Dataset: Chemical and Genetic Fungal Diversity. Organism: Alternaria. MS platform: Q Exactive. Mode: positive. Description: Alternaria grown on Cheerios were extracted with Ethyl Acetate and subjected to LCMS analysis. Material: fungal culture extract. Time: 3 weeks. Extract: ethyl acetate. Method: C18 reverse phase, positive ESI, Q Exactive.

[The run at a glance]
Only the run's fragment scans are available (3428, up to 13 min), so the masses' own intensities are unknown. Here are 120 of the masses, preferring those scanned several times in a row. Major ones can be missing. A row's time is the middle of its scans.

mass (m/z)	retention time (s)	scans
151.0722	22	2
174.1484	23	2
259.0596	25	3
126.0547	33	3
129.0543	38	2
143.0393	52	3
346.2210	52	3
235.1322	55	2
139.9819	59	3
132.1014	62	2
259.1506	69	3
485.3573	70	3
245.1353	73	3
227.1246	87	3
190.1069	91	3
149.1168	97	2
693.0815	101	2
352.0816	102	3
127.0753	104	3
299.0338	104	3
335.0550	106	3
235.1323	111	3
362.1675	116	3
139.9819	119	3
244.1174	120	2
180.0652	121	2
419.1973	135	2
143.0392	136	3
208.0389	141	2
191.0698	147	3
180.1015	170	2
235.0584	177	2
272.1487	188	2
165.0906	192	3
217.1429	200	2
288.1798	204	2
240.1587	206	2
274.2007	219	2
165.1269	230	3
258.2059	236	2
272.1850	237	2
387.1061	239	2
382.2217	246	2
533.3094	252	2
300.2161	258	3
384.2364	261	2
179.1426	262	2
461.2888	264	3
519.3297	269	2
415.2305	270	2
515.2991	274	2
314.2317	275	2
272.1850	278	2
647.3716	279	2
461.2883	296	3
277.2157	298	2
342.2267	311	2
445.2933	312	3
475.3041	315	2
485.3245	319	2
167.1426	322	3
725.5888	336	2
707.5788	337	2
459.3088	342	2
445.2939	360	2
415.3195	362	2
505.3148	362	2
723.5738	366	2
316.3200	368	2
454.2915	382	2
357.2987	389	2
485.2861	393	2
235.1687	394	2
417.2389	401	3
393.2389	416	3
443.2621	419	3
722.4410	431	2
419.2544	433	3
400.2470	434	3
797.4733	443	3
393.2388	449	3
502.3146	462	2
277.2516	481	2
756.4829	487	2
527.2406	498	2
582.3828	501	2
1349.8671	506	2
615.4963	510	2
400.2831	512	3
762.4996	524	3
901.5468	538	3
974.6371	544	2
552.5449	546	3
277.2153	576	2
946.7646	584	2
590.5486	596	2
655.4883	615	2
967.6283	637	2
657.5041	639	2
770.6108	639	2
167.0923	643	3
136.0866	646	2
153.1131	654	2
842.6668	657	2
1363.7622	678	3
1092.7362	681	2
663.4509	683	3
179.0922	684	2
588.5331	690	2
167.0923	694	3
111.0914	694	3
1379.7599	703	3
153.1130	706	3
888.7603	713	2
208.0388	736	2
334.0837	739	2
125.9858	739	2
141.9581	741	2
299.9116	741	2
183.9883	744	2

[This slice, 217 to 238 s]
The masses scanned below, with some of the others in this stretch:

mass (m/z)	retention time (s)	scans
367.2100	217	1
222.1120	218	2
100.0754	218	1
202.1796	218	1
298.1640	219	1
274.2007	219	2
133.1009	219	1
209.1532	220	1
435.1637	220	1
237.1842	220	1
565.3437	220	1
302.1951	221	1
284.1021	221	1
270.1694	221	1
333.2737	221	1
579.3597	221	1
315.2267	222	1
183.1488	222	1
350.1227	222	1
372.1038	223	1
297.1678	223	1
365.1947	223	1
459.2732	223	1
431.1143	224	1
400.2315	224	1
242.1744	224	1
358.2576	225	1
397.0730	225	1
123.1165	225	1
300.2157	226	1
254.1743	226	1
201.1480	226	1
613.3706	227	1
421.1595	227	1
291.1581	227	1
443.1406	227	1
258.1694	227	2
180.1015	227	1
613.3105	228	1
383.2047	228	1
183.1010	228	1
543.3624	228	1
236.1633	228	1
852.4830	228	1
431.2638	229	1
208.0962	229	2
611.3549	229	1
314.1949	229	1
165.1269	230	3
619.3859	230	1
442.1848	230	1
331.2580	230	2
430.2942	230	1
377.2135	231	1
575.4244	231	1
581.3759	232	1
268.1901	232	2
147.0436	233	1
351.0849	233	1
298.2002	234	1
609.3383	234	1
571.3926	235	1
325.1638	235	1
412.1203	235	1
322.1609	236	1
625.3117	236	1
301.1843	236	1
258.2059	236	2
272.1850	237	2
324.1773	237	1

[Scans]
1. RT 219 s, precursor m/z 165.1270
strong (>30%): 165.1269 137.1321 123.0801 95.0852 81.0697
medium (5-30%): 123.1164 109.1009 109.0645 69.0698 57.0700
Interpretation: Ion formula C11H17O+; adduct and structure open. Confidence 1.00.
Peak assignments:
- 57.0700 C4H9+
- 69.0698 C5H9+ (loss of C6H8O)
- 81.0697 C6H9+ (loss of C5H8O)
- 95.0852 C7H11+ (loss of C4H6O)
- 109.0645 C7H9O+ (loss of C4H8)
- 109.1009 C8H13+ (loss of C3H4O)
- 123.0801 C8H11O+ (loss of C3H6)
- 137.1321 C10H17+ (loss of CO)
- 165.1269 C11H17O+ precursor

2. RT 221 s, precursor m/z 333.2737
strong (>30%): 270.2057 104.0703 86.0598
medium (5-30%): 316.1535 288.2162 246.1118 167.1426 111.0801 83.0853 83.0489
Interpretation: Ion C17H37N2O4+, likely [M+NH4]+ of C17H33NO4; structure open. Confidence 0.93.
Peak assignments:
- 83.0489 C5H7O+
- 83.0853 C6H11+
- 86.0598 C4H8NO+
- 104.0703 C4H10NO2+
- 111.0801 C7H11O+
- 167.1426 C11H19O+
- 270.2057 C15H28NO3+
- 288.2162 C15H30NO4+ (loss of C2H7N)

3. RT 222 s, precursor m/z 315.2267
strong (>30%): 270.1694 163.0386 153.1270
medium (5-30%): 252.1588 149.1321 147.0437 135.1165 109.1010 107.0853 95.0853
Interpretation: Ion C16H31N2O4+, likely [M+NH4]+ of C16H27NO4; structure open. Confidence 0.87.
Peak assignments:
- 95.0853 C7H11+
- 107.0853 C8H11+
- 109.1010 C8H13+
- 135.1165 C10H15+
- 147.0437 C9H7O2+
- 149.1321 C11H17+
- 153.1270 C10H17O+
- 163.0386 C9H7O3+
- 252.1588 C14H22NO3+
- 270.1694 C14H24NO4+ (loss of C2H7N)

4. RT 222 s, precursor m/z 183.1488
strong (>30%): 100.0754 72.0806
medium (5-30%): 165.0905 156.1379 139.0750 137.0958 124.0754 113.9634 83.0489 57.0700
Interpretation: Ion formula C10H19N2O+; adduct and structure open. Confidence 1.00.
Peak assignments:
- 57.0700 C4H9+
- 72.0806 C4H10N+
- 83.0489 C5H7O+
- 100.0754 C5H10NO+ (loss of C5H9N)
- 124.0754 C7H10NO+ (loss of C3H9N)
- 137.0958 C9H13O+ (loss of CH6N2)
- 156.1379 C9H18NO+ (loss of HCN)

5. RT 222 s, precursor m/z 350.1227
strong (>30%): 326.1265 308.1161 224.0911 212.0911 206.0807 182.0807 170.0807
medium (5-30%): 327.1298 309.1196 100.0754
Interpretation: Ion C17H20NO7+, likely [M+H]+ of C17H19NO7; structure open. Confidence 0.95.
Peak assignments:
- 100.0754 C5H10NO+
- 170.0807 C8H12NO3+
- 182.0807 C9H12NO3+
- 206.0807 C11H12NO3+
- 212.0911 C10H14NO4+
- 224.0911 C11H14NO4+

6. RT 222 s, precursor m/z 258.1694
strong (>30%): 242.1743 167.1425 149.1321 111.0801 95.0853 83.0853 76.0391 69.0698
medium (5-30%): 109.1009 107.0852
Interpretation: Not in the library, but it fragments like 3-hydroxyundecanoyl glycine (CCCCCCCCC(O)CC(=O)NCC(=O)O) offset by -2.0157 = -H2. Likely C13H23NO4, observed as [M+H]+. Reads as two fewer hydrogens (one more ring or double bond). The formula is firmer than the structure.
Peak assignments:
- 69.0698 C5H9+
- 76.0391 C2H6NO2+
- 83.0853 C6H11+
- 95.0853 C7H11+
- 107.0852 C8H11+
- 109.1009 C8H13+
- 111.0801 C7H11O+
- 149.1321 C11H17+
- 167.1425 C11H19O+ (loss of C2H5NO3)

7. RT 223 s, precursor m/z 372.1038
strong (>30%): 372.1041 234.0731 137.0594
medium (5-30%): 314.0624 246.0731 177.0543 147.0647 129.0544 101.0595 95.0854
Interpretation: Elutes with scan 5, and together they fit one molecule, C17H19NO7, as [M+H]+ there and [M+Na]+ here. So this ion is probably C17H19NNaO7+.
Peak assignments:
- 95.0854 C7H11+
- 101.0595 C5H9O2+
- 129.0544 C6H9O3+
- 137.0594 C8H9O2+
- 147.0647 C6H11O4+
- 177.0543 C10H9O3+
- 234.0731 C10H13NNaO4+
- 246.0731 C11H13NNaO4+
- 314.0624 C14H13NNaO6+ (loss of C3H6O)
- 372.1041 C17H19NNaO7+ precursor

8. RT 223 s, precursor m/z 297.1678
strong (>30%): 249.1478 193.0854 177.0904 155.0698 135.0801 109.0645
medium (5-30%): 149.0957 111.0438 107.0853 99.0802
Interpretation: Ion formula C16H25O5+; adduct and structure open. This ion alone may not settle the call. Confidence 0.93.
Peak assignments:
- 99.0802 C6H11O+
- 107.0853 C8H11+
- 109.0645 C7H9O+
- 111.0438 C6H7O2+
- 135.0801 C9H11O+
- 149.0957 C10H13O+
- 155.0698 C8H11O3+
- 177.0904 C11H13O2+
- 193.0854 C11H13O3+
- 249.1478 C15H21O3+ (loss of CH4O2)

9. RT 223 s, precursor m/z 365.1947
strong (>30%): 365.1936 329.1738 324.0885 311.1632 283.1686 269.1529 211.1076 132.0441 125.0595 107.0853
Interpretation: Mass differences fit 2 H2O to 329.1738, 3 H2O to 311.1632. Low-mass fragments fit 125.0595 C7H9O2+, 107.0853 C8H11+. No formula scored well. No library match.

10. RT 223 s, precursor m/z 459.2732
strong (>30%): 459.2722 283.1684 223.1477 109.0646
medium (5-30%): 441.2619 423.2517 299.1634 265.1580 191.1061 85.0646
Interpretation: Ion formula C27H39O6+; adduct and structure open. Confidence 0.99. Class: Steroids and steroid derivatives.
Peak assignments:
- 85.0646 C5H9O+
- 109.0646 C7H9O+
- 191.1061 C12H15O2+
- 223.1477 C17H19+
- 265.1580 C19H21O+
- 283.1684 C19H23O2+
- 299.1634 C19H23O3+
- 423.2517 C27H35O4+ (loss of 2 H2O)
- 441.2619 C27H37O5+ (loss of H2O)
- 459.2722 C27H39O6+ precursor

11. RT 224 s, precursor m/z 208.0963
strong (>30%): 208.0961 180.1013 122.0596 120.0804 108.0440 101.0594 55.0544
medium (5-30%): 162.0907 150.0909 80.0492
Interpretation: Ion formula C11H14NO3+; adduct and structure open. Confidence 0.99.
Candidates, with the chance of each:
- 5-[2-formyl-5-(hydroxymethyl)pyrrol-1-yl]pentanoic acid, O=Cc1ccc(CO)n1CCCCC(=O)O as [M+H-H2O]+ (in silico): 0.06
- CC(C)C1C(=O)OCc2ccc(C=O)n21 as [M+H]+: 0.06
- CC(CC(=O)O)Cn1c(C=O)ccc1CO as [M+H-H2O]+ (in silico): 0.03
- none of these: 0.85
Peak assignments:
- 55.0544 C4H7+
- 80.0492 C5H6N+
- 101.0594 C5H9O2+
- 108.0440 C6H6NO+
- 120.0804 C8H10N+ (loss of C3H4O3)
- 122.0596 C7H8NO+ (loss of C4H6O2)
- 150.0909 C9H12NO+ (loss of C2H2O2)
- 162.0907 C10H12NO+ (loss of CH2O2)
- 180.1013 C10H14NO2+ (loss of CO)
- 208.0961 C11H14NO3+ precursor

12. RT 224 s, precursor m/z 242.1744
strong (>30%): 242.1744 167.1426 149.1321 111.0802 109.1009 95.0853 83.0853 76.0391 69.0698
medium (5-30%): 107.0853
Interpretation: Ion formula C13H24NO3+; adduct and structure open. Confidence 1.00.
Peak assignments:
- 69.0698 C5H9+
- 76.0391 C2H6NO2+
- 83.0853 C6H11+
- 95.0853 C7H11+
- 107.0853 C8H11+
- 109.1009 C8H13+
- 111.0802 C7H11O+
- 149.1321 C11H17+ (loss of C2H7NO3)
- 167.1426 C11H19O+ (loss of C2H5NO2)
- 242.1744 C13H24NO3+ precursor

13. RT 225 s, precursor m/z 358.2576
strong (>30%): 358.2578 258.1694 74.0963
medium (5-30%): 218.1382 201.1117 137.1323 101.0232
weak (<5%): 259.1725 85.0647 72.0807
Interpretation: Ion C19H36NO5+, likely [M+H]+ of C19H35NO5; structure open. This scan alone may not settle the call. Confidence 0.90.
Candidates for C19H35NO5 [M+H]+, with the chance of each:
- CCCCOC(=O)CCC(=O)OCCN1C(C)(C)CC(O)CC1(C)C (in silico): 0.16
- CC(C)COC(=O)CCC(=O)OCCN1C(C)(C)CC(O)CC1(C)C (in silico): 0.03
- none of these: 0.81
Peak assignments:
- 72.0807 C4H10N+
- 74.0963 C4H12N+
- 85.0647 C5H9O+
- 101.0232 C4H5O3+
- 137.1323 C10H17+
- 201.1117 C10H17O4+
- 218.1382 C10H20NO4+
- 258.1694 C13H24NO4+
- 358.2578 C19H36NO5+ precursor

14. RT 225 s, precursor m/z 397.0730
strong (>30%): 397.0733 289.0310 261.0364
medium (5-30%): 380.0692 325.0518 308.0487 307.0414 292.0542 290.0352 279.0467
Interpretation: Ranked ion formulas (unconfirmed): C21H17O6S+, score 0.86. Under C21H17O6S+: assigned ions: 325.0518 C18H13O4S+, 307.0414 C18H11O3S+, 279.0467 C17H11O2S+, 261.0364 C17H9OS+. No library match.

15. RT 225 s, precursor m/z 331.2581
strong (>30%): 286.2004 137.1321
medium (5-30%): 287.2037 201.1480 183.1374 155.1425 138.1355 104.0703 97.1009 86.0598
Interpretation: Tentative composition C17H35N2O4+. Confidence 0.63.
Peak assignments:
- 86.0598 C4H8NO+
- 97.1009 C7H13+
- 104.0703 C4H10NO2+
- 137.1321 C10H17+
- 155.1425 C10H19O+
- 183.1374 C11H19O2+
- 201.1480 C11H21O3+
- 286.2004 C15H28NO4+ (loss of C2H7N)

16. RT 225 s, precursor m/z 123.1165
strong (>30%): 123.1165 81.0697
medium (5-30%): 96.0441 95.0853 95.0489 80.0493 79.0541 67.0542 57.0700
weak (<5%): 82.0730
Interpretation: Ion formula C9H15+; adduct and structure open. Confidence 1.00.
Peak assignments:
- 57.0700 C4H9+ (loss of C5H6)
- 67.0542 C5H7+ (loss of C4H8)
- 79.0541 C6H7+ (loss of C3H8)
- 81.0697 C6H9+ (loss of C3H6)
- 95.0853 C7H11+ (loss of C2H4)

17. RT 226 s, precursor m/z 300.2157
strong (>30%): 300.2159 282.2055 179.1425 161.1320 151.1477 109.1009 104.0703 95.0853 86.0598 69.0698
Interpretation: Ion formula C16H30NO4+; adduct and structure open. Confidence 0.99.
Peak assignments:
- 69.0698 C5H9+
- 86.0598 C4H8NO+
- 95.0853 C7H11+
- 104.0703 C4H10NO2+
- 109.1009 C8H13+
- 151.1477 C11H19+
- 161.1320 C12H17+
- 179.1425 C12H19O+
- 282.2055 C16H28NO3+ (loss of H2O)
- 300.2159 C16H30NO4+ precursor

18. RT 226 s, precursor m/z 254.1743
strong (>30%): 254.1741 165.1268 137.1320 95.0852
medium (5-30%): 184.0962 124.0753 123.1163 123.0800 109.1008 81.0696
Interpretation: Ion formula C14H24NO3+; adduct and structure open. Confidence 1.00.
Peak assignments:
- 81.0696 C6H9+
- 95.0852 C7H11+
- 109.1008 C8H13+
- 123.0800 C8H11O+
- 124.0753 C7H10NO+
- 137.1320 C10H17+
- 165.1268 C11H17O+ (loss of C3H7NO2)
- 184.0962 C9H14NO3+ (loss of C5H10)
- 254.1741 C14H24NO3+ precursor

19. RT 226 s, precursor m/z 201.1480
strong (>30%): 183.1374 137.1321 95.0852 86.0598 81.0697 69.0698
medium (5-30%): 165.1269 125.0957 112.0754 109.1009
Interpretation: Ion C11H21O3+, likely [M+H]+ of C11H20O3; structure open. Confidence 0.99.
Peak assignments:
- 69.0698 C5H9+
- 81.0697 C6H9+
- 95.0852 C7H11+
- 109.1009 C8H13+ (loss of C3H8O3)
- 125.0957 C8H13O+ (loss of C3H8O2)
- 137.1321 C10H17+ (loss of CH2O2 + H2O)
- 165.1269 C11H17O+ (loss of 2 H2O)
- 183.1374 C11H19O2+ (loss of H2O)

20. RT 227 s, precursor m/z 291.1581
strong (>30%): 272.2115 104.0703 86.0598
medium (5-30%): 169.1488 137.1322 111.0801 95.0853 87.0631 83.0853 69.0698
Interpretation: Ion formula C17H23O4+; adduct and structure open. This scan alone may not settle the call. Some main peaks are unassigned, so the spectrum may be mixed.

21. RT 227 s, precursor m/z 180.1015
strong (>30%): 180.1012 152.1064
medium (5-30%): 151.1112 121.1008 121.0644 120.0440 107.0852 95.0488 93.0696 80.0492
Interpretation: Ion C10H14NO2+, likely [M+H]+ of C10H13NO2; structure open. Confidence 0.89.
Candidates for C10H13NO2 [M+H]+, with the chance of each:
- fusaric acid, CCCCc1ccc(C(=O)O)nc1: 0.23
- none of these: 0.77
Peak assignments:
- 80.0492 C5H6N+
- 93.0696 C7H9+ (loss of C3H5NO2)
- 95.0488 C6H7O+ (loss of C4H7NO)
- 107.0852 C8H11+ (loss of C2H3NO2)
- 120.0440 C7H6NO+ (loss of C3H8O)
- 121.0644 C8H9O+ (loss of C2H5NO)
- 152.1064 C9H14NO+ (loss of CO)
- 180.1012 C10H14NO2+ precursor

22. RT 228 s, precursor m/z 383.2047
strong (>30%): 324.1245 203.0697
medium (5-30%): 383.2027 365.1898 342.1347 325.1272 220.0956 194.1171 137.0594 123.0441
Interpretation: Low-mass fragments fit 137.0594 C8H9O2+, 123.0441 C7H7O2+. No formula scored well. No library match.

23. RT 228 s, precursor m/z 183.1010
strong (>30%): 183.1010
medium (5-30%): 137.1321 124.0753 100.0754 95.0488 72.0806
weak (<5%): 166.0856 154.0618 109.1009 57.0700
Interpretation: Ion C10H15O3+, likely [M+H]+ of C10H14O3; structure open.

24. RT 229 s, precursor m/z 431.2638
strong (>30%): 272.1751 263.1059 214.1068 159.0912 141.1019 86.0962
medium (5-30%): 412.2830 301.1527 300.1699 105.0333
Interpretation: Ion C23H35N4O4+, likely [M+H]+ of C23H34N4O4; structure open. Confidence 0.94.
Candidates for C23H34N4O4 [M+H]+, with the chance of each:
- CCC(C)C(N)C(=O)NC(Cc1c[nH]c2ccccc12)C(=O)NC(C(=O)O)C(C)CC: 0.06
- CCC(C)C(NC(=O)C(Cc1c[nH]c2ccccc12)NC(=O)C(N)CC(C)C)C(=O)O: 0.04
- none of these: 0.90
Peak assignments:
- 86.0962 C5H12N+
- 105.0333 C7H5O+
- 141.1019 C7H13N2O+
- 159.0912 C10H11N2+
- 214.1068 C10H16NO4+
- 272.1751 C16H22N3O+
- 300.1699 C17H22N3O2+
- 301.1527 C17H21N2O3+

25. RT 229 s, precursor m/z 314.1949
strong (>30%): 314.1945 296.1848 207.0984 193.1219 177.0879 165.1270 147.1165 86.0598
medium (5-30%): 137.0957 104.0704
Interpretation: Ion formula C16H28NO5+; adduct and structure open. Confidence 0.94.
Peak assignments:
- 86.0598 C4H8NO+
- 104.0704 C4H10NO2+
- 137.0957 C9H13O+
- 147.1165 C11H15+
- 165.1270 C11H17O+
- 193.1219 C12H17O2+
- 296.1848 C16H26NO4+ (loss of H2O)
- 314.1945 C16H28NO5+ precursor

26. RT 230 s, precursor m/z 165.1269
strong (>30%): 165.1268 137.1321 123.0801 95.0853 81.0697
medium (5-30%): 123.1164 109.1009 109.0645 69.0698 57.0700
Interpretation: Appears at about the same time as scan 19, and the two masses fit one molecule, C11H20O3, as [M+H]+ there and [M+H-2H2O]+ here. That would make the ion C11H17O+.
Peak assignments:
- 57.0700 C4H9+
- 69.0698 C5H9+ (loss of C6H8O)
- 81.0697 C6H9+ (loss of C5H8O)
- 95.0853 C7H11+ (loss of C4H6O)
- 109.0645 C7H9O+ (loss of C4H8)
- 109.1009 C8H13+ (loss of C3H4O)
- 123.0801 C8H11O+ (loss of C3H6)
- 137.1321 C10H17+ (loss of CO)
- 165.1268 C11H17O+ precursor

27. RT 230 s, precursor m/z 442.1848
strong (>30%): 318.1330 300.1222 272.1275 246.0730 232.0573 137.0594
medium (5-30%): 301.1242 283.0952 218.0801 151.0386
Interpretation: Tentative composition C24H28NO7+. Confidence 0.82.
Peak assignments:
- 137.0594 C8H9O2+
- 151.0386 C8H7O3+
- 218.0801 C12H12NO3+
- 232.0573 C9H12O7+•
- 246.0730 C10H14O7+•
- 272.1275 C16H18NO3+
- 283.0952 C17H15O4+
- 300.1222 C17H18NO4+
- 318.1330 C17H20NO5+

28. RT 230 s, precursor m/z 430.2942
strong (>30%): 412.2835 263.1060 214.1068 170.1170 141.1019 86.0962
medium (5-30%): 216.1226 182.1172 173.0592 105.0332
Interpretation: Ion formula C26H40NO4+; adduct and structure open. Confidence 0.98.
Peak assignments:
- 86.0962 C5H12N+
- 105.0332 C7H5O+
- 170.1170 C9H16NO2+
- 173.0592 C11H9O2+
- 182.1172 C10H16NO2+
- 214.1068 C10H16NO4+
- 216.1226 C10H18NO4+
- 412.2835 C26H38NO3+ (loss of H2O)

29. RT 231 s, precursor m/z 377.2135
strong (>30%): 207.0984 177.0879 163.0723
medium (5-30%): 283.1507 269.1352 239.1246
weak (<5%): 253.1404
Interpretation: C14H28N6O6, [M+H]+, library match (level 2). SMILES COCN(CO)c1nc(N(COC)COC)nc(N(COC)COC)n1 Regioisomers cannot be ruled out by MS2.
Peak assignments:
- 163.0723 C6H7N6+
- 177.0879 C7H9N6+
- 207.0984 C8H11N6O+
- 283.1507 C11H19N6O3+

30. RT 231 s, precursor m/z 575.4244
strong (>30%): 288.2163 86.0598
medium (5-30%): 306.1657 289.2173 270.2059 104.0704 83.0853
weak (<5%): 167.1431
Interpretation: Tentative composition C30H59N2O8+. Confidence 0.51.
Peak assignments:
- 83.0853 C6H11+
- 86.0598 C4H8NO+
- 104.0704 C4H10NO2+
- 167.1431 C11H19O+
- 270.2059 C15H28NO3+
- 288.2163 C15H30NO4+

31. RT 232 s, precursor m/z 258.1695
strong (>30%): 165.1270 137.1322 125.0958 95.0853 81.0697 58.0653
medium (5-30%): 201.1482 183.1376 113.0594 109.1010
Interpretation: Ion formula C13H24NO4+; adduct and structure open. Confidence 0.98.
Peak assignments:
- 81.0697 C6H9+
- 95.0853 C7H11+
- 109.1010 C8H13+
- 113.0594 C6H9O2+
- 125.0958 C8H13O+
- 137.1322 C10H17+
- 165.1270 C11H17O+ (loss of C2H7NO3)
- 183.1376 C11H19O2+ (loss of C2H5NO2)
- 201.1482 C11H21O3+ (loss of C2H3NO)

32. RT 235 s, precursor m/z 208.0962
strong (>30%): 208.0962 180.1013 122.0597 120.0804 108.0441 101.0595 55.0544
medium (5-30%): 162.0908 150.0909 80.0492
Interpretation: Ion formula C11H14NO3+; adduct and structure open. Confidence 0.99.
Candidates, with the chance of each:
- 5-[2-formyl-5-(hydroxymethyl)pyrrol-1-yl]pentanoic acid, O=Cc1ccc(CO)n1CCCCC(=O)O as [M+H-H2O]+ (in silico): 0.06
- CC(C)C1C(=O)OCc2ccc(C=O)n21 as [M+H]+: 0.06
- CC(CC(=O)O)Cn1c(C=O)ccc1CO as [M+H-H2O]+ (in silico): 0.03
- none of these: 0.85
Peak assignments:
- 55.0544 C4H7+
- 80.0492 C5H6N+
- 101.0595 C5H9O2+
- 108.0441 C6H6NO+
- 120.0804 C8H10N+ (loss of C3H4O3)
- 122.0597 C7H8NO+ (loss of C4H6O2)
- 150.0909 C9H12NO+ (loss of C2H2O2)
- 162.0908 C10H12NO+ (loss of CH2O2)
- 180.1013 C10H14NO2+ (loss of CO)
- 208.0962 C11H14NO3+ precursor

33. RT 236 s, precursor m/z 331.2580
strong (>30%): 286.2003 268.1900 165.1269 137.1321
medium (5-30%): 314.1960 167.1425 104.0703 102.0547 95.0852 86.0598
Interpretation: Tentative composition C17H35N2O4+. This ion alone may not settle the call. Confidence 0.56.
Peak assignments:
- 86.0598 C4H8NO+
- 95.0852 C7H11+
- 102.0547 C4H8NO2+
- 104.0703 C4H10NO2+
- 137.1321 C10H17+
- 165.1269 C11H17O+
- 167.1425 C11H19O+
- 268.1900 C15H26NO3+
- 286.2003 C15H28NO4+ (loss of C2H7N)

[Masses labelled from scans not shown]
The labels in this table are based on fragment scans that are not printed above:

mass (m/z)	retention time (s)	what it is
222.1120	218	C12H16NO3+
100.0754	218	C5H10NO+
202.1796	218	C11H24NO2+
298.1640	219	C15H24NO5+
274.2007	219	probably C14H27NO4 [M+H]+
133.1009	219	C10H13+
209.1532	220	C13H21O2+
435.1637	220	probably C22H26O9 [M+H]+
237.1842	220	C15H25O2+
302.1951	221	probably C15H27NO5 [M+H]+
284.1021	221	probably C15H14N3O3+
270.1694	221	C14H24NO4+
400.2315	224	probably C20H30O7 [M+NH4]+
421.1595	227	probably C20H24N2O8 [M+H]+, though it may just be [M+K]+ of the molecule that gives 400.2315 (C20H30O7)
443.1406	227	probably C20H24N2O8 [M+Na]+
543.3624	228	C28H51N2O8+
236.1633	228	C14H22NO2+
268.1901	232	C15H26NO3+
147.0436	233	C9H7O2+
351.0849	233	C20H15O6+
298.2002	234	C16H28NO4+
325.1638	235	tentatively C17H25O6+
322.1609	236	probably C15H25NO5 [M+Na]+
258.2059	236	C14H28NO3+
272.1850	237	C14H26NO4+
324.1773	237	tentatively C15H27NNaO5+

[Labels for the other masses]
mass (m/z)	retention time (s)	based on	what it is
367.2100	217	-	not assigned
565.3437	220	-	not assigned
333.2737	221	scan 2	probably C17H33NO4 [M+NH4]+
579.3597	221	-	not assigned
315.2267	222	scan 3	probably C16H27NO4 [M+NH4]+
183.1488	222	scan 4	C10H19N2O+
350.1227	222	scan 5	probably C17H19NO7 [M+H]+
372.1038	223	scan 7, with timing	probably [M+Na]+ of the molecule that gives 350.1227 (C17H19NO7)
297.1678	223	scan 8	probably C16H25O5+
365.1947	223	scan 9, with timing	probably [M+H-H2O]+ of the molecule that gives 400.2315 (C20H30O7)
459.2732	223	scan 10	C27H39O6+
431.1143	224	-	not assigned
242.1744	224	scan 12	C13H24NO3+
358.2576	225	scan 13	probably C19H35NO5 [M+H]+
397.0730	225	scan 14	not assigned
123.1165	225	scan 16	C9H15+
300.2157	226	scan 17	C16H30NO4+
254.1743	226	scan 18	C14H24NO3+
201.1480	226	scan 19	probably C11H20O3 [M+H]+
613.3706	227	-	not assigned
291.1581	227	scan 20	probably C17H23O4+ (the spectrum may be mixed)
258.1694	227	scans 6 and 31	probably C13H23NO4 [M+H]+
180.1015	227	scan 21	probably C10H13NO2 [M+H]+
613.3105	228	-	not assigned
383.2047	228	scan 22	not assigned
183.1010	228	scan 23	probably C10H14O3 [M+H]+
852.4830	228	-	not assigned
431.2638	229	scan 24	probably C23H34N4O4 [M+H]+
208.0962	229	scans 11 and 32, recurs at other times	C11H14NO3+ (perhaps background, or a peak's tail)
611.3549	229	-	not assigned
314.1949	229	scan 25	C16H28NO5+
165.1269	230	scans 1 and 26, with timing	probably [M+H-2H2O]+ of the molecule that gives 201.1480 (C11H20O3)
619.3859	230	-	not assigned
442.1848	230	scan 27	tentatively C24H28NO7+
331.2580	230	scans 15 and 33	tentatively C17H35N2O4+
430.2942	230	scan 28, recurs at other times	C26H40NO4+ (perhaps background, or a peak's tail)
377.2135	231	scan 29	putatively COCN(CO)c1nc(N(COC)COC)nc(N(COC)COC)n1, C14H28N6O6 [M+H]+, usually a lab contaminant
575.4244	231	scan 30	tentatively C30H59N2O8+
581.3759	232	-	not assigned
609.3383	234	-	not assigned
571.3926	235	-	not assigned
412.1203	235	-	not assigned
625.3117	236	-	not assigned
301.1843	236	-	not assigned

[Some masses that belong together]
- At 222 s, 2 masses probably come from one molecule, C17H19NO7: 350.1227 [M+H]+ and 372.1038 [M+Na]+.
- At 224 s, 2 masses probably come from one molecule, C20H30O7: 400.2315 [M+NH4]+ and 365.1947 [M+H-H2O]+.
- At 226 s, 2 masses probably come from one molecule, C11H20O3: 201.1480 [M+H]+ and 165.1269 [M+H-2H2O]+.